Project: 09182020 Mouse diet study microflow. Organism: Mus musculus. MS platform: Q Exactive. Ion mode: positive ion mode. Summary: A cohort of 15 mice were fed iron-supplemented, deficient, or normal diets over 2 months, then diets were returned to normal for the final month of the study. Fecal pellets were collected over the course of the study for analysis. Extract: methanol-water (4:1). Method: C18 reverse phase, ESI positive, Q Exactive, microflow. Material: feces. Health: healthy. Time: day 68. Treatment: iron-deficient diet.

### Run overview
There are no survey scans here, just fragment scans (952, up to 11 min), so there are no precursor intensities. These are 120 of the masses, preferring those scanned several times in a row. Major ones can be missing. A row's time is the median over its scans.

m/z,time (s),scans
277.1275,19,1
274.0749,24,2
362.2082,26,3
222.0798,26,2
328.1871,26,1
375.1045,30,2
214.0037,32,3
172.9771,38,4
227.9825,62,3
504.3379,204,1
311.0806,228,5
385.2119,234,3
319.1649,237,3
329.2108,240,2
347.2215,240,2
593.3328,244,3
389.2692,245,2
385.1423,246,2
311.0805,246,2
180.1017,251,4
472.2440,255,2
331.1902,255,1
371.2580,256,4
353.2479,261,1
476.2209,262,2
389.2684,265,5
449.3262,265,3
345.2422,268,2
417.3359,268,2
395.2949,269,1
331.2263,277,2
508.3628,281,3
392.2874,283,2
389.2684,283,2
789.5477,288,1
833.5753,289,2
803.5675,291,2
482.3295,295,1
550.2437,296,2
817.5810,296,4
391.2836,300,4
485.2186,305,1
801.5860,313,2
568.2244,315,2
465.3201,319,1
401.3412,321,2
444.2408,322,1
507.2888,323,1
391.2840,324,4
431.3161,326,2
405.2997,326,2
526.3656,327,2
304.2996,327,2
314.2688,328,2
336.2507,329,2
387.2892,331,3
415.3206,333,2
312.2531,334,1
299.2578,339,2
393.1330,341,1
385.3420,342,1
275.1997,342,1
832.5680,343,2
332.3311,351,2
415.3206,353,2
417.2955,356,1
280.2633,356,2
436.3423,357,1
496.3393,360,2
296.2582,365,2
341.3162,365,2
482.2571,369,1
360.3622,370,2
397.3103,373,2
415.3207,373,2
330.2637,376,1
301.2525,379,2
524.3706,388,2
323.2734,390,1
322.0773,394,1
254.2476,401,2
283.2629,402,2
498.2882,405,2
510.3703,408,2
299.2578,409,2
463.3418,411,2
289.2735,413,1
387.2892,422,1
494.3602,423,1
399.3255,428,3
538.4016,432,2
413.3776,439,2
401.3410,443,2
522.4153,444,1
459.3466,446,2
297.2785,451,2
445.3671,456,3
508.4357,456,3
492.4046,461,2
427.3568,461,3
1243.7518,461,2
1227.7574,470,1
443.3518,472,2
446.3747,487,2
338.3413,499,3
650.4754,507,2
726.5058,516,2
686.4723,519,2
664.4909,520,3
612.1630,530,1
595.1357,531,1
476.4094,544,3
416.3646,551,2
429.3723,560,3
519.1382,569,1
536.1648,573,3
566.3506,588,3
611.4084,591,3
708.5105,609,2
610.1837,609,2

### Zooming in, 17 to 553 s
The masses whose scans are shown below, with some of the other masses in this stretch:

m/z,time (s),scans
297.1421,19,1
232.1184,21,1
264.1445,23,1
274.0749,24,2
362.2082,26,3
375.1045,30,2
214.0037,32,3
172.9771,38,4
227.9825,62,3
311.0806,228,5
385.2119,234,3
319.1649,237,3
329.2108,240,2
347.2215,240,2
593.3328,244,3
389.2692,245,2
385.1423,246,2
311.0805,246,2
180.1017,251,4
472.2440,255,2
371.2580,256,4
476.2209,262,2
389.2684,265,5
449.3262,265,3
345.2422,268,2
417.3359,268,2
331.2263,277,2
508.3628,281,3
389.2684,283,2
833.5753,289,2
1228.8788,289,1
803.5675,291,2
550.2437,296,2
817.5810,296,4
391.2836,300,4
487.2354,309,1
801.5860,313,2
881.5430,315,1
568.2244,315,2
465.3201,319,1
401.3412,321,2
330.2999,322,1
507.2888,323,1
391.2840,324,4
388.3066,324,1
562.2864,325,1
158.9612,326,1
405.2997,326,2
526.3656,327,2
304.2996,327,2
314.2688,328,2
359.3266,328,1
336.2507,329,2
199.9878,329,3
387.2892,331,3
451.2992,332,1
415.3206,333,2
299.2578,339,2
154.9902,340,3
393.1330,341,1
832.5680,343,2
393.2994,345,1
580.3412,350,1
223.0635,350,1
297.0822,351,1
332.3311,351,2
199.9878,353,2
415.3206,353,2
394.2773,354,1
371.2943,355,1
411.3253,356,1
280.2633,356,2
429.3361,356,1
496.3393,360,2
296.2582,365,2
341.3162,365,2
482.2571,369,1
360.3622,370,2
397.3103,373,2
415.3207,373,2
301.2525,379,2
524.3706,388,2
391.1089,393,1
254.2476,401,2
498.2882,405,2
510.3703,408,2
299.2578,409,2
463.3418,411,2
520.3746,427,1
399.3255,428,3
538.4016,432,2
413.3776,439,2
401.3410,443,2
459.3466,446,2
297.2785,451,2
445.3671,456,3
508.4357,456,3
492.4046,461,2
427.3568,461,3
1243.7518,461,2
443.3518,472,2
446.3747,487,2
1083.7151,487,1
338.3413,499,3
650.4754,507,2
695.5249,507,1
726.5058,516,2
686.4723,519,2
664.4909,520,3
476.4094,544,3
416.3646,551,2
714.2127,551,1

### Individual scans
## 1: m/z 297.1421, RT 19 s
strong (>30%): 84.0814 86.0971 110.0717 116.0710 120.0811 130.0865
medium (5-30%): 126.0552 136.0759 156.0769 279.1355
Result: By mass alone: 130.0865 C6H12NO2+, 126.0552 C6H8NO2+, 120.0811 C8H10N+, 116.0710 C5H10NO2+, 110.0717 C5H8N3+, 86.0971 C5H12N+, 84.0814 C5H10N+.

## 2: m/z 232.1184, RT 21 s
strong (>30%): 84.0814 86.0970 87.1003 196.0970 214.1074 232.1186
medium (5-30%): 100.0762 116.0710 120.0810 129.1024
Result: Best ion formula, uncertain: C10H18NO5+. The call may need more than this one scan. Confidence 0.65.
Peaks: 84.0814 = C5H10N+ (loss of C5H8O5); 86.0970 = C5H12N+ (loss of C5H6O5); 100.0762 = C5H10NO+ (loss of C5H8O4); 116.0710 = C5H10NO2+ (loss of C5H8O3); 120.0810 = C8H10N+; 196.0970 = C10H14NO3+ (loss of 2 H2O); 214.1074 = C10H16NO4+ (loss of H2O); 232.1186 = C10H18NO5+ (precursor)

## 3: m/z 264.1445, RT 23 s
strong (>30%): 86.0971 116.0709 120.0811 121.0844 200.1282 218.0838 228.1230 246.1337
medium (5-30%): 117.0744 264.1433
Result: Best ion formula, uncertain: C11H22NO6+. Confidence 0.66.
Peaks: 86.0971 = C5H12N+ (loss of C6H10O6); 116.0709 = C5H10NO2+ (loss of C6H12O4); 120.0811 = C8H10N+; 200.1282 = C10H18NO3+ (loss of CH2O2 + H2O); 228.1230 = C11H18NO4+ (loss of 2 H2O); 246.1337 = C11H20NO5+ (loss of H2O); 264.1433 = C11H22NO6+ (precursor)

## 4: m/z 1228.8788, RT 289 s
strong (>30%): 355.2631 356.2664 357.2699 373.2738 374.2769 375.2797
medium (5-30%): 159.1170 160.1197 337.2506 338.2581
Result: By mass alone: 159.1170 C12H15+.

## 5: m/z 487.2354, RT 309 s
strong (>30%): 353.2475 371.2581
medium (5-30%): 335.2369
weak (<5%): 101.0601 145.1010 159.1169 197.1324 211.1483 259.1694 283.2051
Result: Best ion formula, uncertain: C24H39O8S+.

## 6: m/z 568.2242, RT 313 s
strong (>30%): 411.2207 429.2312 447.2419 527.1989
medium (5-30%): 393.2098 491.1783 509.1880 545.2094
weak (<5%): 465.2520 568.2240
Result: Formula candidates: C34H35NO5P+ 0.09.

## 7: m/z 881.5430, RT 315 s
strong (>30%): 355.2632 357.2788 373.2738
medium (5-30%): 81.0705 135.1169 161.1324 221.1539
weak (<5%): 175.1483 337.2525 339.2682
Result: By mass alone: 161.1324 C12H17+, 135.1169 C10H15+, 81.0705 C6H9+.

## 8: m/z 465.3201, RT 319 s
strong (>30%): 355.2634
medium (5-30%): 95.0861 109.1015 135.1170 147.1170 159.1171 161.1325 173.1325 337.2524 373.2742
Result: Ion C27H45O6+, likely [M+H]+ of C27H44O6; structure open. Confidence 0.76. Likely class: Steroids and steroid derivatives.
Peaks: 95.0861 = C7H11+; 109.1015 = C8H13+; 135.1170 = C10H15+; 147.1170 = C11H15+; 159.1171 = C12H15+; 161.1325 = C12H17+; 173.1325 = C13H17+; 337.2524 = C24H33O+; 355.2634 = C24H35O2+; 373.2742 = C24H37O3+ (loss of C3H8O3)

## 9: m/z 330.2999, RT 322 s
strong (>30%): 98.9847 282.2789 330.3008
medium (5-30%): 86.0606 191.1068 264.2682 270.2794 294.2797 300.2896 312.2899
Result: Ion formula C19H40NO3+; adduct and structure open. Confidence 0.95.
Peaks: 86.0606 = C4H8NO+; 264.2682 = C18H34N+; 270.2794 = C17H36NO+ (loss of C2H4O2); 282.2789 = C18H36NO+ (loss of CH4O2); 294.2797 = C19H36NO+ (loss of 2 H2O); 300.2896 = C18H38NO2+ (loss of CH2O); 312.2899 = C19H38NO2+ (loss of H2O); 330.3008 = C19H40NO3+ (precursor)
Chance of each structure for C19H39NO3 [M+H]+: 0.10 Penaresidin A, CCC(C)C(O)CCCCCCCCCCC1NC(CO)C1O; 0.04 Penaresidin B, CC(C)CC(O)CCCCCCCCCCC1NC(CO)C1O; 0.86 other

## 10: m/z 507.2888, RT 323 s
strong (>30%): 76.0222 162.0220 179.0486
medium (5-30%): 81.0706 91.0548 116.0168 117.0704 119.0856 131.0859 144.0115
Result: By mass alone: 131.0859 C10H11+, 119.0856 C9H11+, 117.0704 C9H9+, 91.0548 C7H7+.

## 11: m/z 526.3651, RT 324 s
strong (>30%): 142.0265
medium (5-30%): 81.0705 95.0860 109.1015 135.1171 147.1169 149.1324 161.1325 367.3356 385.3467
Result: Formula candidates: C29H53NO5P+ 0.35. Mass differences fit C2H8NO4P to 385.3467. By mass alone: 161.1325 C12H17+, 149.1324 C11H17+, 147.1169 C11H15+, 135.1171 C10H15+, 109.1015 C8H13+, 95.0860 C7H11+, 81.0705 C6H9+.

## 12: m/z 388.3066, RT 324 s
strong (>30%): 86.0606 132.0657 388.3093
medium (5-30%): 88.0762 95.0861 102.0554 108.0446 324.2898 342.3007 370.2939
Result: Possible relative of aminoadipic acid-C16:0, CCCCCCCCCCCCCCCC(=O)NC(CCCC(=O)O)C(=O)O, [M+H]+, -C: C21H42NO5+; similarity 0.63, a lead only. Formula candidates: C21H42NO5+ 0.83. Top candidate: [M+H]+ of C21H41NO5. Under C21H42NO5+: peaks explained: 342.3007 C20H40NO3+, 324.2898 C20H38NO2+, 132.0657 C5H10NO3+, 108.0446 C6H6NO+, 102.0554 C4H8NO2+, 95.0861 C7H11+, 88.0762 C4H10NO+, 86.0606 C4H8NO+.

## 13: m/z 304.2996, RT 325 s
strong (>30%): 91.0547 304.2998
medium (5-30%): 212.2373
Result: Benzododecinium, CCCCCCCCCCCC[N+](C)(C)Cc1ccccc1 or a close isomer (C21H38N, [M]+). Confidence 0.97.
Peaks: 91.0547 = C7H7+; 212.2373 = C14H30N+ (loss of C7H8); 304.2998 = C21H38N+ (precursor)

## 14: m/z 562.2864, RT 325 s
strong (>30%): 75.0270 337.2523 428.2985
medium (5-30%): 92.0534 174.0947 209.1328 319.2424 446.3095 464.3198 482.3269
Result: Ion C27H48NO7S2+, likely [M+H]+ of C27H47NO7S2; structure open. Confidence 0.87.
Peaks: 75.0270 = C3H7S+; 92.0534 = C3H10NS+; 174.0947 = C8H16NOS+; 209.1328 = C16H17+; 319.2424 = C24H31+; 337.2523 = C24H33O+; 464.3198 = C27H46NO3S+ (loss of H2O4S)
Chance of each structure for C27H47NO7S2 [M+H]+: 0.15 CSCCNC(=O)CCC(C)C1CCC2C3C(O)CC4CC(OS(=O)(=O)O)CCC4(C)C3CC(O)C12C (in silico); 0.04 CSCCNC(=O)CCC(C)C1CCC2C3C(OS(=O)(=O)O)CC4CC(O)CCC4(C)C3CC(O)C12C (in silico); 0.81 other

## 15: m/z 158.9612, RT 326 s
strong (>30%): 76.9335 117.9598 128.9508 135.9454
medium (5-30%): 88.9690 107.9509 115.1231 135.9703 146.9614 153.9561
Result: Likely inorganic or metal-containing ion. Confidence 0.80.

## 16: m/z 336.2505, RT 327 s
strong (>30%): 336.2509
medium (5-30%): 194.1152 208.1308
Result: Ion C18H35NNaO3+, likely [M+Na]+ of C18H35NO3; structure open. Confidence 0.72. Likely class: Carboxylic acids and derivatives. This scan alone may not settle the call.
Peaks: 194.1152 = C9H17NNaO2+ (loss of C9H18O); 208.1308 = C10H19NNaO2+ (loss of C8H16O); 336.2509 = C18H35NNaO3+ (precursor)
Chance of each structure for C18H35NO3 [M+Na]+: 0.16 N-palmitoylglycine, CCCCCCCCCCCCCCCC(=O)NCC(=O)O; 0.04 9-(nonanoylamino)nonanoic Acid, CCCCCCCCC(=O)NCCCCCCCCC(=O)O; 0.80 other

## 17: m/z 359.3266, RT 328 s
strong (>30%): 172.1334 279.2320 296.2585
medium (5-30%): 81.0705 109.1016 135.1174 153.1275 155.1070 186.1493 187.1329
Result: Best ion formula, uncertain: C20H43N2O3+. The call may need more than this one scan. Confidence 0.65.
Peaks: 81.0705 = C6H9+; 109.1016 = C8H13+; 135.1174 = C10H15+; 153.1275 = C10H17O+; 155.1070 = C9H15O2+; 172.1334 = C9H18NO2+ (loss of C11H25NO); 186.1493 = C10H20NO2+ (loss of C10H23NO); 187.1329 = C10H19O3+ (loss of C10H24N2); 296.2585 = C18H34NO2+

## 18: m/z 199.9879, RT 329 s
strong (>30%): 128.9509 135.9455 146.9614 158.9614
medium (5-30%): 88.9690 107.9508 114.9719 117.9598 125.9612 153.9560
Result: Likely inorganic or metal-containing ion. Confidence 0.80.

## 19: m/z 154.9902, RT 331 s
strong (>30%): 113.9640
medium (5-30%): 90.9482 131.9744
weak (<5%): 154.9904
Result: Likely inorganic or metal-containing ion. Confidence 0.80.

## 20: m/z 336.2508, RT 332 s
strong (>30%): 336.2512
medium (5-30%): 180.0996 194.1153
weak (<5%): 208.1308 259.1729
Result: Ion formula C18H35NNaO3+; adduct and structure open. This scan alone may not settle the call. Confidence 0.90.
Peaks: 180.0996 = C8H15NNaO2+ (loss of C10H20O); 194.1153 = C9H17NNaO2+ (loss of C9H18O); 208.1308 = C10H19NNaO2+ (loss of C8H16O); 336.2512 = C18H35NNaO3+ (precursor)
Chance of each structure for C18H35NO3 [M+Na]+: 0.22 N-palmitoylglycine, CCCCCCCCCCCCCCCC(=O)NCC(=O)O; 0.78 other

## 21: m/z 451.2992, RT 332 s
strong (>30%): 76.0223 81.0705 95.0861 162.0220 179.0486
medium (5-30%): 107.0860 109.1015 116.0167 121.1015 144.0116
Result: Ion C25H43N2O3S+, likely [M+H]+ of C25H42N2O3S; structure open. Confidence 0.77.
Peaks: 76.0223 = C2H6NS+; 81.0705 = C6H9+; 95.0861 = C7H11+; 107.0860 = C8H11+; 109.1015 = C8H13+; 116.0167 = C4H6NOS+; 144.0116 = C5H6NO2S+; 162.0220 = C5H8NO3S+
Chance of each structure for C25H42N2O3S [M+H]+: 0.47 S-[(2E,6E,10E)-geranylgeranyl]-cysteinylglycine, CC(C)=CCCC(C)=CCCC(C)=CCCC(C)=CCSCC(N)C(=O)NCC(=O)O; 0.53 other

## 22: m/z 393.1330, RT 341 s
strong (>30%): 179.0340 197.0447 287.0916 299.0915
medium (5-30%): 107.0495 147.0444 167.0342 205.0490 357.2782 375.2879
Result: Ion C23H21O6+, likely [M+H]+ of C23H20O6; structure open. Confidence 0.99.
Peaks: 107.0495 = C7H7O+; 147.0444 = C9H7O2+; 167.0342 = C8H7O4+; 179.0340 = C9H7O4+; 197.0447 = C9H9O5+ (loss of C14H12O); 205.0490 = C11H9O4+ (loss of C12H12O2); 287.0916 = C16H15O5+ (loss of C7H6O); 299.0915 = C17H15O5+ (loss of C6H6O)
Chance of each structure for C23H20O6 [M+H]+: 0.17 COc1cc(O)c(Cc2ccccc2O)c(O)c1C(=O)C=Cc1ccc(O)cc1; 0.14 methylphelligrin A, COc1cc2c(c(O)c1Cc1ccccc1O)C(=O)CC(c1ccc(O)cc1)O2; 0.11 Methylphelligrin B, COc1cc(O)c2c(c1Cc1ccccc1O)OC(c1ccc(O)cc1)CC2=O; 0.10 COc1cc(O)c(Cc2ccccc2O)c2c1C(=O)CC(c1ccc(O)cc1)O2 (in silico); 0.48 other

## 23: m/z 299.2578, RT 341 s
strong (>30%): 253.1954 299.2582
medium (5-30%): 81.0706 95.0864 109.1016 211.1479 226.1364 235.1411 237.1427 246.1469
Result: Ion formula C18H35O3+; adduct and structure open. This scan alone may not settle the call.

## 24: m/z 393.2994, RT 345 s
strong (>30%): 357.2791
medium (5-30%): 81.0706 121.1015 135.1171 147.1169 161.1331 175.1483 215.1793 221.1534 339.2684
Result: Likely Deoxycholic acid, CC(CCC(=O)O)C1CCC2C3CCC4CC(O)CCC4(C)C3CC(O)C12C or a close isomer (C24H40O4, [M+H]+). Confidence 0.70.
Peaks: 81.0706 = C6H9+; 135.1171 = C10H15+; 147.1169 = C11H15+; 161.1331 = C12H17+; 175.1483 = C13H19+; 215.1793 = C16H23+ (loss of C8H18O4); 221.1534 = C14H21O2+ (loss of C10H20O2); 339.2684 = C24H35O+ (loss of 3 H2O); 357.2791 = C24H37O2+ (loss of 2 H2O)
Chance of each structure for C24H40O4 [M+H]+: 0.38 Deoxycholic acid, CC(CCC(=O)O)C1CCC2C3CCC4CC(O)CCC4(C)C3CC(O)C12C; 0.11 Hyodeoxycholic acid, CC(CCC(=O)O)C1CCC2C3CC(O)C4CC(O)CCC4(C)C3CCC12C; 0.11 ChenoDeoxyCholic acid, CC(CCC(=O)O)C1CCC2C3C(O)CC4CC(O)CCC4(C)C3CCC12C; 0.04 CC(CCC(=O)O)C1CCC2C3CCC4CC(O)CCC4(C)C3C(O)CC12C; 0.36 other

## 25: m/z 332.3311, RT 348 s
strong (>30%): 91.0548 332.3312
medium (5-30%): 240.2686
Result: Benzyl-dimethyl-tetradecylammonium, CCCCCCCCCCCCCC[N+](C)(C)Cc1ccccc1 or a close isomer (C23H42N, [M]+). Confidence 0.97.
Peaks: 91.0548 = C7H7+; 240.2686 = C16H34N+ (loss of C7H8); 332.3312 = C23H42N+ (precursor)

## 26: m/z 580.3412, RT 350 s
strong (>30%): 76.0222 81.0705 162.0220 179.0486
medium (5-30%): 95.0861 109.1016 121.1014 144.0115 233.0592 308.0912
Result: Best ion formula, uncertain: C30H50N3O6S+. Confidence 0.89. Likely class: Carboxylic acids and derivatives.
Peaks: 76.0222 = C2H6NS+; 81.0705 = C6H9+; 95.0861 = C7H11+; 109.1016 = C8H13+; 144.0115 = C5H6NO2S+; 162.0220 = C5H8NO3S+; 308.0912 = C10H18N3O6S+

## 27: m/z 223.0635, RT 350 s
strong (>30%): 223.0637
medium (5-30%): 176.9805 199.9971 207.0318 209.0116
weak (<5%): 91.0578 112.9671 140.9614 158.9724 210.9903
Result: Unassigned.

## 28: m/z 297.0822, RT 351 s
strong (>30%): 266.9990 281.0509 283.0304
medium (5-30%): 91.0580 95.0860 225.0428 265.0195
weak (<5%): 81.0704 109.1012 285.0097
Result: Reads as iron adduct ion (FeC10H25O4S+). Confidence 0.68.

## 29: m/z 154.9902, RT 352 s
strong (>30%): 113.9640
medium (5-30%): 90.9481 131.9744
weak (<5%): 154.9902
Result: Likely inorganic or metal-containing ion. Confidence 0.80.

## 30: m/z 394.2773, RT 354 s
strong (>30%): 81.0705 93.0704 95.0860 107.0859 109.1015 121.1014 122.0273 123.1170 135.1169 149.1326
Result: Tentatively S-geranylgeranyl-cysteine, CC(C)=CCCC(C)=CCCC(C)=CCCC(C)=CCSCC(N)C(=O)O (C23H39NO2S, [M+H]+). Confidence 0.59. Likely class: Prenol lipids.
Peaks: 81.0705 = C6H9+; 93.0704 = C7H9+; 95.0860 = C7H11+; 107.0859 = C8H11+; 109.1015 = C8H13+; 122.0273 = C3H8NO2S+; 123.1170 = C9H15+; 135.1169 = C10H15+; 149.1326 = C11H17+
Chance of each structure for C23H39NO2S [M+H]+: 0.59 S-geranylgeranyl-cysteine, CC(C)=CCCC(C)=CCCC(C)=CCCC(C)=CCSCC(N)C(=O)O; 0.06 CC(C)=CCCC(C)=CCC(C=C(C)CCC=C(C)C)SCC(N)C(=O)O; 0.05 CC(C)=CCCC(C)=CCCC(C)=CCCC(C)=CCNC(CS)C(=O)O; 0.03 CC(C)=CCCC(C)=CCCC(C)=CCCC(C)=CCOC(=O)C(N)CS; 0.27 other

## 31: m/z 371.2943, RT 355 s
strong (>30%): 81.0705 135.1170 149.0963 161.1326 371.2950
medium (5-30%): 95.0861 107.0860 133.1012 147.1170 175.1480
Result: Likely Methyl Deoxycholate, COC(=O)CCC(C)C1CCC2C3CCC4CC(O)CCC4(C)C3CC(O)C12C or a close isomer (C25H42O4, [M+H-2H2O]+). Confidence 0.83.
Peaks: 81.0705 = C6H9+; 95.0861 = C7H11+; 107.0860 = C8H11+; 133.1012 = C10H13+; 135.1170 = C10H15+; 147.1170 = C11H15+; 149.0963 = C10H13O+; 161.1326 = C12H17+; 175.1480 = C13H19+ (loss of C12H20O2); 371.2950 = C25H39O2+ (precursor)
Chance of each structure: 0.48 Methyl Deoxycholate, COC(=O)CCC(C)C1CCC2C3CCC4CC(O)CCC4(C)C3CC(O)C12C as [M+H-2H2O]+; 0.06 COC(=O)CCC(C)C1CCC2C3C(O)CC4CC(O)CCC4(C)C3CCC12C as [M+H-2H2O]+; 0.05 COC(=O)CCC(C)C1CCC2C3CCC4C=CCCC4(C)C3CC(O)C12C as [M+H-H2O]+; 0.05 COC(=O)CCC(C)C1CCC2C3CCC4CC(O)CCC4(C)C3C(O)CC12C as [M+H-2H2O]+; 0.03 CC(CCC(=O)O)C1(C)CCC2C3C(O)CC4CC(O)CCC4(C)C3CCC21C as [M+H-2H2O]+; 0.33 other

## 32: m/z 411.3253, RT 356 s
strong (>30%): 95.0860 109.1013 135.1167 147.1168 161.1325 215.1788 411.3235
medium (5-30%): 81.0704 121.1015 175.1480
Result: By mass alone: 161.1325 C12H17+, 147.1168 C11H15+, 135.1167 C10H15+, 109.1013 C8H13+, 95.0860 C7H11+, 81.0704 C6H9+.

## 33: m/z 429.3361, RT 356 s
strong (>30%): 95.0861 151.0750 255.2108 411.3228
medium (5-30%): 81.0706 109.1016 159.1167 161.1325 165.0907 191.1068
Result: Ion formula C28H45O3+; adduct and structure open. Confidence 1.00.
Peaks: 81.0706 = C6H9+; 95.0861 = C7H11+; 109.1016 = C8H13+; 151.0750 = C9H11O2+; 159.1167 = C12H15+; 161.1325 = C12H17+; 165.0907 = C10H13O2+; 191.1068 = C12H15O2+; 255.2108 = C19H27+ (loss of C9H18O3)

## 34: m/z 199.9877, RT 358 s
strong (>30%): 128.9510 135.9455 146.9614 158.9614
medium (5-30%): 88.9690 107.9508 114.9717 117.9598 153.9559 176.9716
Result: Likely inorganic or metal-containing ion. Confidence 0.80.

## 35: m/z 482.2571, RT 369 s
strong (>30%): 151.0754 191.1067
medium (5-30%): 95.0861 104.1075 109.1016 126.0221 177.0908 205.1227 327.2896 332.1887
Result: Ion C25H40NO6S+, likely [M+H]+ of C25H39NO6S; structure open. Confidence 0.84.
Peaks: 95.0861 = C7H11+; 104.1075 = C5H14NO+; 109.1016 = C8H13+; 126.0221 = C2H8NO3S+; 151.0754 = C9H11O2+; 177.0908 = C11H13O2+; 191.1067 = C12H15O2+; 205.1227 = C13H17O2+; 332.1887 = C16H30NO4S+ (loss of C9H10O2)
Chance of each structure for C25H39NO6S [M+H]+: 0.16 CC(=CCCC1(C)CCc2cc(O)c(C)c(C)c2O1)CCCC(C)C(=O)NCCS(=O)(=O)O (in silico); 0.84 other

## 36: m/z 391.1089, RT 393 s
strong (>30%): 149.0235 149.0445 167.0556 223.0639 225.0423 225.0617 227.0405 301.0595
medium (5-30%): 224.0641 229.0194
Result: By mass alone: 149.0445 C5H9O5+.

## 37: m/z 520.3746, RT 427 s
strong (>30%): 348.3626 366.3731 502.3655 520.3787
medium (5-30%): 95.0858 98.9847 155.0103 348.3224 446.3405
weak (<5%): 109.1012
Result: Likely the lipid LPC O-19:2 (C27H54NO6P, [M+H]+). Confidence 0.80.
Peaks: 95.0858 = C7H11+; 98.9847 = H4O4P+; 109.1012 = C8H13+; 155.0103 = C3H8O5P+; 348.3626 = C24H46N+ (loss of C3H9O6P); 366.3731 = C24H48NO+ (loss of C3H7O5P); 446.3405 = C24H49NO4P+ (loss of C3H6O2); 502.3655 = C27H53NO5P+ (loss of H2O); 520.3787 = C27H55NO6P+ (precursor)

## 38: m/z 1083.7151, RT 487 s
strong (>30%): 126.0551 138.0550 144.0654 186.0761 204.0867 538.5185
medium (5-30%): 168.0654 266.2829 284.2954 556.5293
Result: Ion C54H103N2O19+, likely [M+H]+ of C54H102N2O19; structure open. Confidence 0.78.
Peaks: 126.0551 = C6H8NO2+; 138.0550 = C7H8NO2+; 144.0654 = C6H10NO3+; 168.0654 = C8H10NO3+; 186.0761 = C8H12NO4+; 204.0867 = C8H14NO5+; 284.2954 = C18H38NO+

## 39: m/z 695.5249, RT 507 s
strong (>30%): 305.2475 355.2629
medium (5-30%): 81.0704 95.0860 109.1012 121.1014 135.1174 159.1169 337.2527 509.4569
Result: Best ion formula, uncertain: C44H71O6+. Confidence 0.80.
Peaks: 81.0704 = C6H9+; 95.0860 = C7H11+; 109.1012 = C8H13+; 135.1174 = C10H15+; 159.1169 = C12H15+; 305.2475 = C20H33O2+; 337.2527 = C24H33O+; 355.2629 = C24H35O2+; 509.4569 = C32H61O4+ (loss of C12H10O2)

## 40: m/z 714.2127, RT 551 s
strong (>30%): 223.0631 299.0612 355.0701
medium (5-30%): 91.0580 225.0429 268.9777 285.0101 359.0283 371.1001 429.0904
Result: Likely siloxane background ion. Confidence 0.95.

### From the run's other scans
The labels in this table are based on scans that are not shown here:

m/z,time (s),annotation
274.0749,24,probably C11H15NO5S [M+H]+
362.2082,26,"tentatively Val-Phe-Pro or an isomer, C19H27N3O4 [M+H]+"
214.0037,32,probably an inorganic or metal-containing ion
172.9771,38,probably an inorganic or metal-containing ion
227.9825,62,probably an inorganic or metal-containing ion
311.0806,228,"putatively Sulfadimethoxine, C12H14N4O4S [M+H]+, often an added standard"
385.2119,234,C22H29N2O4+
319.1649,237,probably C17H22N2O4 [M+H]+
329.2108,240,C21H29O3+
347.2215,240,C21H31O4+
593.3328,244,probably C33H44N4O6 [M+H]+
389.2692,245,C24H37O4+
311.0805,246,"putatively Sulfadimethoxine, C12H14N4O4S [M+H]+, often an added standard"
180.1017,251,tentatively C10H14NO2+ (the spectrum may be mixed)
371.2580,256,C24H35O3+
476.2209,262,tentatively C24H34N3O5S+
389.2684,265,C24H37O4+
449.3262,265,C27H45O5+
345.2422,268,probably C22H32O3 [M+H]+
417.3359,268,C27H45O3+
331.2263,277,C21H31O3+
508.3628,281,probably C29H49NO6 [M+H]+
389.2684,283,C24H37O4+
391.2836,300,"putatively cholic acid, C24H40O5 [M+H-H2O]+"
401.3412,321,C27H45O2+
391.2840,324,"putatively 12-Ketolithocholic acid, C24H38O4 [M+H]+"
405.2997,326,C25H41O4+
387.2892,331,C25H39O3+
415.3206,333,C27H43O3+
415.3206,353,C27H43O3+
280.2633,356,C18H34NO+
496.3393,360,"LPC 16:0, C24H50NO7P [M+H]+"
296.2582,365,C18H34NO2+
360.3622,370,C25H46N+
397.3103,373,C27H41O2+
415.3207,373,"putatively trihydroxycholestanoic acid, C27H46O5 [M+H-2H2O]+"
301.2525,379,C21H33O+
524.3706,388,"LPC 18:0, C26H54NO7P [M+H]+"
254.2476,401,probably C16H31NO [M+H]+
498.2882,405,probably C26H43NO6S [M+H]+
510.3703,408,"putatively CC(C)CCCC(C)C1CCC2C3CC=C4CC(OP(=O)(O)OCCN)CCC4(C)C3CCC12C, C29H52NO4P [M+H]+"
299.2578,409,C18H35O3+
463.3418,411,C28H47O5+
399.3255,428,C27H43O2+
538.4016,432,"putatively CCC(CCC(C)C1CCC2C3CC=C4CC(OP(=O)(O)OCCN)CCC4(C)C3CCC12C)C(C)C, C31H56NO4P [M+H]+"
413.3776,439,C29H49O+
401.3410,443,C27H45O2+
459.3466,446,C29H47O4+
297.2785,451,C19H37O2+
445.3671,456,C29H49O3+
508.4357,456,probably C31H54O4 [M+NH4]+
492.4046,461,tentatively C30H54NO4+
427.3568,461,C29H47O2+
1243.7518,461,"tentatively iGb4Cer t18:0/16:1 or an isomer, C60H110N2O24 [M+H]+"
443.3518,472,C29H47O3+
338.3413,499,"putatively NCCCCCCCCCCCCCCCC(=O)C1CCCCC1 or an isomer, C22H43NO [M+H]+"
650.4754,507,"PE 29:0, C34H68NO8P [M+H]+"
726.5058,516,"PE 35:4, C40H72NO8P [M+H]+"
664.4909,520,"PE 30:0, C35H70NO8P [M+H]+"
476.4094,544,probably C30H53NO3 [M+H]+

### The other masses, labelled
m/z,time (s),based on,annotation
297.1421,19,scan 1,unlabelled
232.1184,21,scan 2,tentatively C10H18NO5+
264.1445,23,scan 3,tentatively C11H22NO6+
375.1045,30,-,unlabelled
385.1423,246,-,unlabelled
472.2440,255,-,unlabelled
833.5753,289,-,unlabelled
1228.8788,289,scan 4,unlabelled
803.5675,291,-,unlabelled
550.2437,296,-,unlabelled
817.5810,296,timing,probably [2M+H]+ of the molecule that gives 391.2836 (putatively cholic acid)
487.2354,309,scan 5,tentatively C24H39O8S+
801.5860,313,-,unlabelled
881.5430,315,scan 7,unlabelled
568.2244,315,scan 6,unlabelled
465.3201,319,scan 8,probably C27H44O6 [M+H]+
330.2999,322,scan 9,C19H40NO3+
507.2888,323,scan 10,unlabelled
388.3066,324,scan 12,unlabelled
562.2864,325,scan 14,probably C27H47NO7S2 [M+H]+
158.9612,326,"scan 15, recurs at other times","probably an inorganic or metal-containing ion (perhaps background, or a peak's tail)"
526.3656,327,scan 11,unlabelled
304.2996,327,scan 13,"Benzododecinium or an isomer, C21H38N [M]+, usually a lab contaminant"
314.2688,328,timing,probably [M+H]+ of the molecule that gives 336.2507 (C18H35NO3)
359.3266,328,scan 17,tentatively C20H43N2O3+
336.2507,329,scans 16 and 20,probably C18H35NO3 [M+Na]+
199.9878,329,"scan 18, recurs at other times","probably an inorganic or metal-containing ion (perhaps background, or a peak's tail)"
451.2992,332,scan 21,probably C25H42N2O3S [M+H]+
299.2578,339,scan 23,probably C18H35O3+
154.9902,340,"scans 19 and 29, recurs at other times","probably an inorganic or metal-containing ion (perhaps background, or a peak's tail)"
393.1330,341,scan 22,probably C23H20O6 [M+H]+
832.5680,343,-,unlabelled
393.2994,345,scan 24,"likely Deoxycholic acid or an isomer, C24H40O4 [M+H]+"
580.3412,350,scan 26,tentatively C30H50N3O6S+
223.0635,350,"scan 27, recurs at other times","unlabelled (perhaps background, or a peak's tail)"
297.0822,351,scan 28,probably an iron adduct ion
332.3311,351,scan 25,"Benzyl-dimethyl-tetradecylammonium or an isomer, C23H42N [M]+, usually a lab contaminant"
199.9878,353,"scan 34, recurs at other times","probably an inorganic or metal-containing ion (perhaps background, or a peak's tail)"
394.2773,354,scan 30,"tentatively S-geranylgeranyl-cysteine, C23H39NO2S [M+H]+"
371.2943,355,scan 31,"likely Methyl Deoxycholate or an isomer, C25H42O4 [M+H-2H2O]+"
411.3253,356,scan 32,unlabelled
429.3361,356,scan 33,C28H45O3+
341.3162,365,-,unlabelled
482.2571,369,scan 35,probably C25H39NO6S [M+H]+
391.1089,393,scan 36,unlabelled
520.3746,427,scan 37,"likely LPC O-19:2, C27H54NO6P [M+H]+"
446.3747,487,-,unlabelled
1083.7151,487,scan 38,probably C54H102N2O19 [M+H]+
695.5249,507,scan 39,tentatively C44H71O6+
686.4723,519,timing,probably [M+Na]+ of the molecule that gives 664.4909 (PE 30:0)
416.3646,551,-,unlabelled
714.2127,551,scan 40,probably a siloxane background ion

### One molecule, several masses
- At 300 s, 2 masses probably come from one molecule, putatively cholic acid (C24H40O5): 391.2836 [M+H-H2O]+ and 817.5810 [2M+H]+.
- At 329 s, 2 masses probably come from one molecule, C18H35NO3: 336.2507 [M+Na]+ and 314.2688 [M+H]+.
- At 520 s, 2 masses probably come from one molecule, PE 30:0 (C35H70NO8P): 664.4909 [M+H]+ and 686.4723 [M+Na]+.